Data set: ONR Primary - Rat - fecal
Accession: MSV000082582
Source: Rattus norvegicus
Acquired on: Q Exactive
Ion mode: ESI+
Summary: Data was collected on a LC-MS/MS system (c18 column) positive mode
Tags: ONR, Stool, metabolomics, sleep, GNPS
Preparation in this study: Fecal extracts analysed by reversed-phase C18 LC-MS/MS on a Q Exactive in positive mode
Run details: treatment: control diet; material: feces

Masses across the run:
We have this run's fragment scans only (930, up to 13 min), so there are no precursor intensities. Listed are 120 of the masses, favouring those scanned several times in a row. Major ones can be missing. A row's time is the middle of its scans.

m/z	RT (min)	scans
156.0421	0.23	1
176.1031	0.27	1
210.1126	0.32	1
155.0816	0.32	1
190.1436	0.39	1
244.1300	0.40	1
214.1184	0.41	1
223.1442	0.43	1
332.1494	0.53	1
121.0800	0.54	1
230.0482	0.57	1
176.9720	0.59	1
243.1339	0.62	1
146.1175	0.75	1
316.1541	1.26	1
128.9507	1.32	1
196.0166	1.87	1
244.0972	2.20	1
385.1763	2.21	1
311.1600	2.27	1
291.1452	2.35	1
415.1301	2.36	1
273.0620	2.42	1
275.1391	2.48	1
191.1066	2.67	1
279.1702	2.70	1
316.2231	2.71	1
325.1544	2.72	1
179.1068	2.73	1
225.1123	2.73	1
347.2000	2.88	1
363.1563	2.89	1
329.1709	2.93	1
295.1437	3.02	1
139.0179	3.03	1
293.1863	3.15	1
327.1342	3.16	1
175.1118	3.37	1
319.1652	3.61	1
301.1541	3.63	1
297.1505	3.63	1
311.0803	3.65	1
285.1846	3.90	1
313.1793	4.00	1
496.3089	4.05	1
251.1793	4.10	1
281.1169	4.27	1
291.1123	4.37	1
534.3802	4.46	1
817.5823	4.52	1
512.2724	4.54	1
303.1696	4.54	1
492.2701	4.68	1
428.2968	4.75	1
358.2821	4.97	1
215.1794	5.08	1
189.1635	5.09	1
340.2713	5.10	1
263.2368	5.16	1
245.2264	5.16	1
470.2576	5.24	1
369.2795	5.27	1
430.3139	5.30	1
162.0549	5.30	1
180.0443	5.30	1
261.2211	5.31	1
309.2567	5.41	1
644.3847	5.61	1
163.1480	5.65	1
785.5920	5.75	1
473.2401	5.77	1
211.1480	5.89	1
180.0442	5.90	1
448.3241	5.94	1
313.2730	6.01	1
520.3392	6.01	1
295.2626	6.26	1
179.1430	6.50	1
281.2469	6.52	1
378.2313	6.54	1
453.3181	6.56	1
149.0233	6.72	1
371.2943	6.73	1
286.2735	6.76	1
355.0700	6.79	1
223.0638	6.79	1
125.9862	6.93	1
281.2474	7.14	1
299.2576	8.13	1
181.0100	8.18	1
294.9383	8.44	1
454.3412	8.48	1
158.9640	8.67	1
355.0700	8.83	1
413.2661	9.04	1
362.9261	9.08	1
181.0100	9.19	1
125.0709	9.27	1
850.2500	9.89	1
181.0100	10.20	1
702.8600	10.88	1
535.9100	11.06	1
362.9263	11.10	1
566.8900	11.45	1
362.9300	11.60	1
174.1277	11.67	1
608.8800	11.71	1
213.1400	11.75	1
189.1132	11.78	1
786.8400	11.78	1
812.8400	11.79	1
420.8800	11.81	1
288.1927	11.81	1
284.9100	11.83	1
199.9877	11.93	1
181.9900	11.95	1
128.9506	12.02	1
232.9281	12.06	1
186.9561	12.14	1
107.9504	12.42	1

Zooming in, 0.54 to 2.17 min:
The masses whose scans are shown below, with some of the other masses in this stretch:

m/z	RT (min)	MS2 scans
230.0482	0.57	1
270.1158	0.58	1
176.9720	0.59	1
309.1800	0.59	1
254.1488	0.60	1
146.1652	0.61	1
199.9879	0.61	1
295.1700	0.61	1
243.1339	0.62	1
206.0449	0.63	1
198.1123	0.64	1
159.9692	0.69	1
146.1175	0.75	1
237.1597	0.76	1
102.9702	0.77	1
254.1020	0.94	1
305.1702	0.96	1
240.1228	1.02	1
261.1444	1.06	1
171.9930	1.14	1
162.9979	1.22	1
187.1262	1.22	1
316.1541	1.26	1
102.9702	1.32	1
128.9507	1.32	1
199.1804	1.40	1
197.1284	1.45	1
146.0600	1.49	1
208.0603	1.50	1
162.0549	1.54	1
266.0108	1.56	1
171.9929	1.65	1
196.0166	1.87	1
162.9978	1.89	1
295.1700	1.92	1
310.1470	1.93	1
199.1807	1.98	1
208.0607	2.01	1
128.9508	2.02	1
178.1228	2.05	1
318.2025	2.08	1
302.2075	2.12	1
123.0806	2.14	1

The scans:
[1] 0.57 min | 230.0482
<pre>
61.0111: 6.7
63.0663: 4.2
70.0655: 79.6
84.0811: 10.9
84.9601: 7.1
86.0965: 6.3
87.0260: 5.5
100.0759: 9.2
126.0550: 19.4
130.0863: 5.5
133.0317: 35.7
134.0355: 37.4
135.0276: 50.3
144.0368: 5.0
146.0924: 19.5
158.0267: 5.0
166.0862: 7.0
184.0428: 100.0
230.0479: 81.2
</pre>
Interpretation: Best ion formula, uncertain: C9H12NO4S+. A better scan would help confirm this. Estimated probability 0.76.
Assigned peaks:
  61.0111 C2H5S+ (C7H7NO4 lost)
  70.0655 C4H8N+ (C5H4O4S lost)
  84.0811 C5H10N+ (C4H2O4S lost)
  87.0260 C4H7S+ (C5H5NO4 lost)
  100.0759 C5H10NO+ (C4H2O3S lost)
  126.0550 C6H8NO2+ (C3H4O2S lost)
  130.0863 C6H12NO2+ (C3O2S lost)
  133.0317 C5H9O2S+ (C4H3NO2 lost)
  134.0355 C8H6O2+•
  158.0267 C6H8NO2S+ (C3H4O2 lost)
  166.0862 C9H12NO2+ (O2S lost)
  184.0428 C8H10NO2S+ (CH2O2 lost)
  230.0479 C9H12NO4S+ precursor

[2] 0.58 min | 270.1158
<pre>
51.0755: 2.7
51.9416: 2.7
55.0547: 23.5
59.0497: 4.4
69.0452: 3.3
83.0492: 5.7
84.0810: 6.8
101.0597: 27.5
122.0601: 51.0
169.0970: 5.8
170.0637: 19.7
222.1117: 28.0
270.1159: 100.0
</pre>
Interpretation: Precursor loses CH4S to 222.1117. Candidate ion formulas, none certain: C13H20NO3S+ 0.85. If right, neutral C13H19NO3S, [M+H]+. Assuming C13H20NO3S+: peaks explained: 222.1117 C12H16NO3+, 170.0637 C8H12NOS+, 122.0601 C7H8NO+, 101.0597 C5H9O2+, 84.0810 C5H10N+, 83.0492 C5H7O+, 59.0497 C3H7O+, 55.0547 C4H7+. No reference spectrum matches.

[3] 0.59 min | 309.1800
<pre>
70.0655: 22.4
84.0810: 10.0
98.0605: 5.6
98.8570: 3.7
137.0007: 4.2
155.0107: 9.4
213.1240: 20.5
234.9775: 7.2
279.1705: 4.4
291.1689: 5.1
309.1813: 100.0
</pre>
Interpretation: The ion is C16H25N2O4+. A better scan would help confirm this. Estimated probability 0.94.
Assigned peaks:
  70.0655 C4H8N+
  84.0810 C5H10N+
  98.0605 C5H8NO+
  213.1240 C10H17N2O3+ (C6H8O lost)
  279.1705 C15H23N2O3+ (CH2O lost)
  309.1813 C16H25N2O4+ precursor

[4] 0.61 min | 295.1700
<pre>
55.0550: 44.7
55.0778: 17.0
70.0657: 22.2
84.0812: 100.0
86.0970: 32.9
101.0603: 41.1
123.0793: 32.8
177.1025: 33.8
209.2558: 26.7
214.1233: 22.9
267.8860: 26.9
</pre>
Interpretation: Fragments with one fitting formula: 101.0603 C5H9O2+, 86.0970 C5H12N+, 84.0812 C5H10N+, 70.0657 C4H8N+, 55.0550 C4H7+. No confident formula. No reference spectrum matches.

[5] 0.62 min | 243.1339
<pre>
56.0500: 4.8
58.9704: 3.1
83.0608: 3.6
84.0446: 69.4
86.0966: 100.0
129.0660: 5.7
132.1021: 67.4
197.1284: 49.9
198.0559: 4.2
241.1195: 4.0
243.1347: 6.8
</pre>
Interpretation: The ion is C11H19N2O4+. Estimated probability 1.00.
Assigned peaks:
  56.0500 C3H6N+ (C8H13NO4 lost)
  84.0446 C4H6NO+ (C7H13NO3 lost)
  86.0966 C5H12N+ (C6H7NO4 lost)
  129.0660 C5H9N2O2+ (C6H10O2 lost)
  132.1021 C6H14NO2+ (C5H5NO2 lost)
  197.1284 C10H17N2O2+ (CH2O2 lost)
  243.1347 C11H19N2O4+ precursor

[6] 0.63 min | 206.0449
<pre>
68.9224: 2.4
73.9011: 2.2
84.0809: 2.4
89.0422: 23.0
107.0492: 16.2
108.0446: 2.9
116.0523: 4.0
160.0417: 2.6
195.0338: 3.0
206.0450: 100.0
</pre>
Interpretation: Likely formula C10H7NO4 ([M+H]+, ion C10H8NO4+).

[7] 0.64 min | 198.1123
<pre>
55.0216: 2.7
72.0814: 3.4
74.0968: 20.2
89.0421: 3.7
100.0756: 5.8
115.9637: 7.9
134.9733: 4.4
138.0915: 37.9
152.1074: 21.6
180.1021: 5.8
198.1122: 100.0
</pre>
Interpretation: The ion is C10H16NO3+. Estimated probability 1.00.
Assigned peaks:
  72.0814 C4H10N+ (C6H6O3 lost)
  74.0968 C4H12N+ (C6H4O3 lost)
  100.0756 C5H10NO+ (C5H6O2 lost)
  138.0915 C8H12NO+ (C2H4O2 lost)
  152.1074 C9H14NO+ (CH2O2 lost)
  180.1021 C10H14NO2+ (H2O lost)
  198.1122 C10H16NO3+ precursor

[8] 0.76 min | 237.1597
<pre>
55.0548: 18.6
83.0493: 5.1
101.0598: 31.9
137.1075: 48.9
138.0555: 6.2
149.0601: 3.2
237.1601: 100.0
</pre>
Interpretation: The ion is C13H21N2O2+. Estimated probability 0.98.
Assigned peaks:
  55.0548 C4H7+ (C9H14N2O2 lost)
  83.0493 C5H7O+ (C8H14N2O lost)
  101.0598 C5H9O2+ (C8H12N2 lost)
  137.1075 C8H13N2+ (C5H8O2 lost)
  138.0555 C7H8NO2+ (C6H13N lost)
  149.0601 C9H9O2+ (C4H12N2 lost)
  237.1601 C13H21N2O2+ precursor

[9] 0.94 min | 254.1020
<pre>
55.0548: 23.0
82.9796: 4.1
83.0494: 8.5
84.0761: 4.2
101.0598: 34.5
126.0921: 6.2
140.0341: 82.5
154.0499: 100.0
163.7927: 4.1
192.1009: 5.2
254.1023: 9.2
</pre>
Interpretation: The ion is C12H16NO5+. Estimated probability 0.99. Likely class: Pyridines and derivatives.
Assigned peaks:
  55.0548 C4H7+ (C8H9NO5 lost)
  83.0494 C5H7O+ (C7H9NO4 lost)
  101.0598 C5H9O2+ (C7H7NO3 lost)
  126.0921 C7H12NO+ (C5H4O4 lost)
  140.0341 C6H6NO3+ (C6H10O2 lost)
  154.0499 C7H8NO3+ (C5H8O2 lost)
  254.1023 C12H16NO5+ precursor

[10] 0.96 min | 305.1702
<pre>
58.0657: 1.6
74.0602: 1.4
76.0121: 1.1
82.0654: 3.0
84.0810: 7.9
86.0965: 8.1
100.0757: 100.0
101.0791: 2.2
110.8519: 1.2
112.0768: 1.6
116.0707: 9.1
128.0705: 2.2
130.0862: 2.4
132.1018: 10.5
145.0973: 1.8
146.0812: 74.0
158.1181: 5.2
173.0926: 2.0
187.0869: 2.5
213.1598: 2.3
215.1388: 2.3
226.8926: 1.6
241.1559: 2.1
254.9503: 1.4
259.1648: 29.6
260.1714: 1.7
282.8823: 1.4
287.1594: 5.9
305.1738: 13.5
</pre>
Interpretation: Likely formula C13H24N2O6 ([M+H]+, ion C13H25N2O6+). Estimated probability 1.00.
Assigned peaks:
  84.0810 C5H10N+
  86.0965 C5H12N+
  100.0757 C5H10NO+
  116.0707 C5H10NO2+ (C8H15NO4 lost)
  132.1018 C6H14NO2+ (C7H11NO4 lost)
  146.0812 C6H12NO3+ (C7H13NO3 lost)
  158.1181 C8H16NO2+ (C5H9NO4 lost)
  259.1648 C12H23N2O4+ (CH2O2 lost)
  287.1594 C13H23N2O5+ (H2O lost)
  305.1738 C13H25N2O6+ precursor
Candidates for C13H24N2O6 [M+H]+, with the chance of each:
  CCC(C)C(NC(=O)C(NC(C)C(=O)O)C(C)O)C(=O)O (in silico) (0.05)
  CCC(C)C(NC(=O)C(C)NC(C(=O)O)C(C)O)C(=O)O (in silico) (0.05)
  other (0.90)

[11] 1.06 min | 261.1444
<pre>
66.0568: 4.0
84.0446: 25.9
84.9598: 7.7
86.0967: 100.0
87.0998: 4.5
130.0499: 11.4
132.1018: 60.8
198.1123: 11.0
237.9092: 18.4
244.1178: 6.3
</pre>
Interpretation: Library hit: gamma-Glutamylleucine; C11H20N2O5; [M+H]+; CC(C)CC(NC(=O)CCC(N)C(=O)O)C(=O)O. Stereochemistry is not determined.
Assigned peaks:
  84.0446 C4H6NO+ (C7H15NO4 lost)
  86.0967 C5H12N+ (C6H9NO5 lost)
  130.0499 C5H8NO3+ (C6H13NO2 lost)
  132.1018 C6H14NO2+ (C5H7NO3 lost)
  198.1123 C10H16NO3+ (CH5NO2 lost)
  244.1178 C11H18NO5+ (NH3 lost)

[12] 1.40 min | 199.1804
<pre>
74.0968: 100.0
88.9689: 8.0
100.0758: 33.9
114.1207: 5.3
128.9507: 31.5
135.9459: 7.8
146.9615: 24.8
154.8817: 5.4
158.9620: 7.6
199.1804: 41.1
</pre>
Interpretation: Likely formula C11H22N2O ([M+H]+, ion C11H23N2O+). Estimated probability 0.98.
Assigned peaks:
  74.0968 C4H12N+ (C7H11NO lost)
  100.0758 C5H10NO+ (C6H13N lost)
  199.1804 C11H23N2O+ precursor
Candidates for C11H22N2O [M+H]+, with the chance of each:
  3-cyclohexyl-1,1-diethylurea, CCN(CC)C(=O)NC1CCCCC1 (0.18)
  other (0.82)

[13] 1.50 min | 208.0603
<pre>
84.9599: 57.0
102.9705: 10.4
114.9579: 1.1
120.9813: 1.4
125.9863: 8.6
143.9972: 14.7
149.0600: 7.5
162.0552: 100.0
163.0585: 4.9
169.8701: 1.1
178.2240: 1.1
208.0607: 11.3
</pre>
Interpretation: Likely formula C10H9NO4 ([M+H]+, ion C10H10NO4+). Estimated probability 0.94.
Assigned peaks:
  149.0600 C9H9O2+ (CHNO2 lost)
  162.0552 C9H8NO2+ (CH2O2 lost)
  208.0607 C10H10NO4+ precursor
Candidates for C10H9NO4 [M+H]+, with the chance of each:
  2-(6-hydroxy-2-oxo-1,3-dihydroindol-3-yl)acetic acid, O=C(O)CC1C(=O)Nc2cc(O)ccc21 (0.09)
  2-(7-hydroxy-2-oxo-1,3-dihydroindol-3-yl)acetic acid, O=C(O)CC1C(=O)Nc2c(O)cccc21 (0.06)
  2-(5-hydroxy-2-oxo-1,3-dihydroindol-3-yl)acetic acid, O=C(O)CC1C(=O)Nc2ccc(O)cc21 (in silico) (0.04)
  2-(5,6-dihydroxy-1H-indol-3-yl)acetic acid, O=C(O)Cc1c[nH]c2cc(O)c(O)cc12 (0.03)
  other (0.78)

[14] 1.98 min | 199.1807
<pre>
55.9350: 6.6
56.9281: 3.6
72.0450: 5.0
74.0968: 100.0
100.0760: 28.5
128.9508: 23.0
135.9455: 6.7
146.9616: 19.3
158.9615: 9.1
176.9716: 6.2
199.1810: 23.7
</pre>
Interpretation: Likely formula C11H22N2O ([M+H]+, ion C11H23N2O+). Estimated probability 0.98. Likely class: Organic carbonic acids and derivatives.
Assigned peaks:
  72.0450 C3H6NO+ (C8H17N lost)
  74.0968 C4H12N+ (C7H11NO lost)
  100.0760 C5H10NO+ (C6H13N lost)
  199.1810 C11H23N2O+ precursor
Candidates for C11H22N2O [M+H]+, with the chance of each:
  3-cyclohexyl-1,1-diethylurea, CCN(CC)C(=O)NC1CCCCC1 (0.18)
  other (0.82)

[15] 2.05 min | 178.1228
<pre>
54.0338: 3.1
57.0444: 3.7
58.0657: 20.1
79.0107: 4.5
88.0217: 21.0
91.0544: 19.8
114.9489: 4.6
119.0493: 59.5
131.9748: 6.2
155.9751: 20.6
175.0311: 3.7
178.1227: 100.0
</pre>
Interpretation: The ion is C11H16NO+. Estimated probability 1.00.
Assigned peaks:
  54.0338 C3H4N+ (C8H12O lost)
  58.0657 C3H8N+ (C8H8O lost)
  91.0544 C7H7+ (C4H9NO lost)
  119.0493 C8H7O+ (C3H9N lost)
  178.1227 C11H16NO+ precursor
Candidates for C11H16NO [M]+, with the chance of each:
  trimethyl(phenacyl)azanium, C[N+](C)(C)CC(=O)c1ccccc1 (0.23)
  (3-formylphenyl)methyl-trimethylazanium, C[N+](C)(C)Cc1cccc(C=O)c1 (0.18)
  (2-formylphenyl)methyl-trimethylazanium, C[N+](C)(C)Cc1ccccc1C=O (0.17)
  (4-formylphenyl)methyl-trimethylazanium, C[N+](C)(C)Cc1ccc(C=O)cc1 (0.04)
  other (0.38)

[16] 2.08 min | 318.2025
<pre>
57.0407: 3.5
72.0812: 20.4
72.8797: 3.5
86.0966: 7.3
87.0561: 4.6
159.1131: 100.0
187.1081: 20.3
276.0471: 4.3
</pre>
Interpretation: Likely formula C14H27N3O5 ([M+H]+, ion C14H28N3O5+). Estimated probability 0.99.
Assigned peaks:
  72.0812 C4H10N+
  86.0966 C5H12N+
  87.0561 C3H7N2O+
  159.1131 C7H15N2O2+ (C7H13NO3 lost)
  187.1081 C8H15N2O3+ (C6H13NO2 lost)
Candidates for C14H27N3O5 [M+H]+, with the chance of each:
  Ser-Val-Leu, CC(C)CC(NC(=O)C(NC(=O)C(N)CO)C(C)C)C(=O)O (0.15)
  Ser-Val-Ile, CCC(C)C(NC(=O)C(NC(=O)C(N)CO)C(C)C)C(=O)O (0.12)
  other (0.73)

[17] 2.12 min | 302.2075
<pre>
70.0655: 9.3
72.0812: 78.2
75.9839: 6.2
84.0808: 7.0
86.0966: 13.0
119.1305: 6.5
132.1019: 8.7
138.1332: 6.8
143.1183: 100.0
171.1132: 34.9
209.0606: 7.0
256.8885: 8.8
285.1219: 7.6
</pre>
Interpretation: Likely formula C14H27N3O4 ([M+H]+, ion C14H28N3O4+). Estimated probability 0.97.
Assigned peaks:
  70.0655 C4H8N+
  72.0812 C4H10N+
  84.0808 C5H10N+
  86.0966 C5H12N+
  132.1019 C6H14NO2+ (C8H14N2O2 lost)
  143.1183 C7H15N2O+ (C7H13NO3 lost)
  171.1132 C8H15N2O2+ (C6H13NO2 lost)
Candidates for C14H27N3O4 [M+H]+, with the chance of each:
  Ala-Val-Ile, CCC(C)C(NC(=O)C(NC(=O)C(C)N)C(C)C)C(=O)O (0.17)
  Ala-Val-Leu, CC(C)CC(NC(=O)C(NC(=O)C(C)N)C(C)C)C(=O)O (0.12)
  other (0.71)

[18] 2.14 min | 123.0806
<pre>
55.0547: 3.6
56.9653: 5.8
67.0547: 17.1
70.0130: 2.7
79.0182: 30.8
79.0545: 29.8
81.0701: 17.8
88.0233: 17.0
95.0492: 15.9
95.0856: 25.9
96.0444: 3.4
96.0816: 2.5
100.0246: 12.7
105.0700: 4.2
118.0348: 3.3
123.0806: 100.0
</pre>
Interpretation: Likely formula C8H10O ([M+H]+, ion C8H11O+). Estimated probability 0.86.
Assigned peaks:
  55.0547 C4H7+ (C4H4O lost)
  67.0547 C5H7+ (C3H4O lost)
  79.0182 C5H3O+ (C3H8 lost)
  79.0545 C6H7+ (C2H4O lost)
  81.0701 C6H9+ (C2H2O lost)
  95.0492 C6H7O+ (C2H4 lost)
  95.0856 C7H11+ (CO lost)
  105.0700 C8H9+ (H2O lost)
  123.0806 C8H11O+ precursor

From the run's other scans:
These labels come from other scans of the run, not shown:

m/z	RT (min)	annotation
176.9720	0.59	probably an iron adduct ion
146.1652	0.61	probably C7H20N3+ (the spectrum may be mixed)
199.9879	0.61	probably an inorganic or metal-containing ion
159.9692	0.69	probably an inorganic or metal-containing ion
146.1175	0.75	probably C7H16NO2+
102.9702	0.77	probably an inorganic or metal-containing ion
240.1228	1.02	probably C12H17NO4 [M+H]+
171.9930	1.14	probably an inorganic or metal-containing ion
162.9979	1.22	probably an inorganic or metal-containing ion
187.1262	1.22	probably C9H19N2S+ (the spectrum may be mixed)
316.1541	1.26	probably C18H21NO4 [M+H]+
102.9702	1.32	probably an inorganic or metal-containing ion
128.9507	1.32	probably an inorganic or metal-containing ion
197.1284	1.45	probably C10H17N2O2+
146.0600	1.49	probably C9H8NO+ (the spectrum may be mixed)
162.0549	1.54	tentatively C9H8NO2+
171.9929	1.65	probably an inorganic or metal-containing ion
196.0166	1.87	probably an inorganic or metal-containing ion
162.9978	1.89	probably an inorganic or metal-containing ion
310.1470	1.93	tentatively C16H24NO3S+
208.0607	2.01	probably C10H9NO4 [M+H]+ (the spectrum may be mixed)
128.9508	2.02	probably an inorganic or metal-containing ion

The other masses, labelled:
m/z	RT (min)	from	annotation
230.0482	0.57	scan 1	tentatively C9H12NO4S+
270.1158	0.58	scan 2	not assigned
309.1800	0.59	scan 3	probably C16H25N2O4+
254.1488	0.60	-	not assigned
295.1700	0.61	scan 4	not assigned
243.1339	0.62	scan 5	C11H19N2O4+
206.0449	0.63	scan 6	probably C10H7NO4 [M+H]+
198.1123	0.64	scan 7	C10H16NO3+
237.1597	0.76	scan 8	C13H21N2O2+
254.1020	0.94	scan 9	C12H16NO5+
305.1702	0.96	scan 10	probably C13H24N2O6 [M+H]+
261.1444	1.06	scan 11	putatively gamma-Glutamylleucine or an isomer, C11H20N2O5 [M+H]+
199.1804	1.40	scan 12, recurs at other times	probably C11H22N2O [M+H]+ (perhaps background, or a peak's tail)
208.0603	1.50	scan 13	probably C10H9NO4 [M+H]+
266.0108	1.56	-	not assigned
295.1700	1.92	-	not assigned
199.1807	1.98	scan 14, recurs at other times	probably C11H22N2O [M+H]+ (perhaps background, or a peak's tail)
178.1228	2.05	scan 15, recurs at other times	C11H16NO+ (perhaps background, or a peak's tail)
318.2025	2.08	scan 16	probably C14H27N3O5 [M+H]+
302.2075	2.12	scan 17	probably C14H27N3O4 [M+H]+
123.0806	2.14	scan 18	probably C8H10O [M+H]+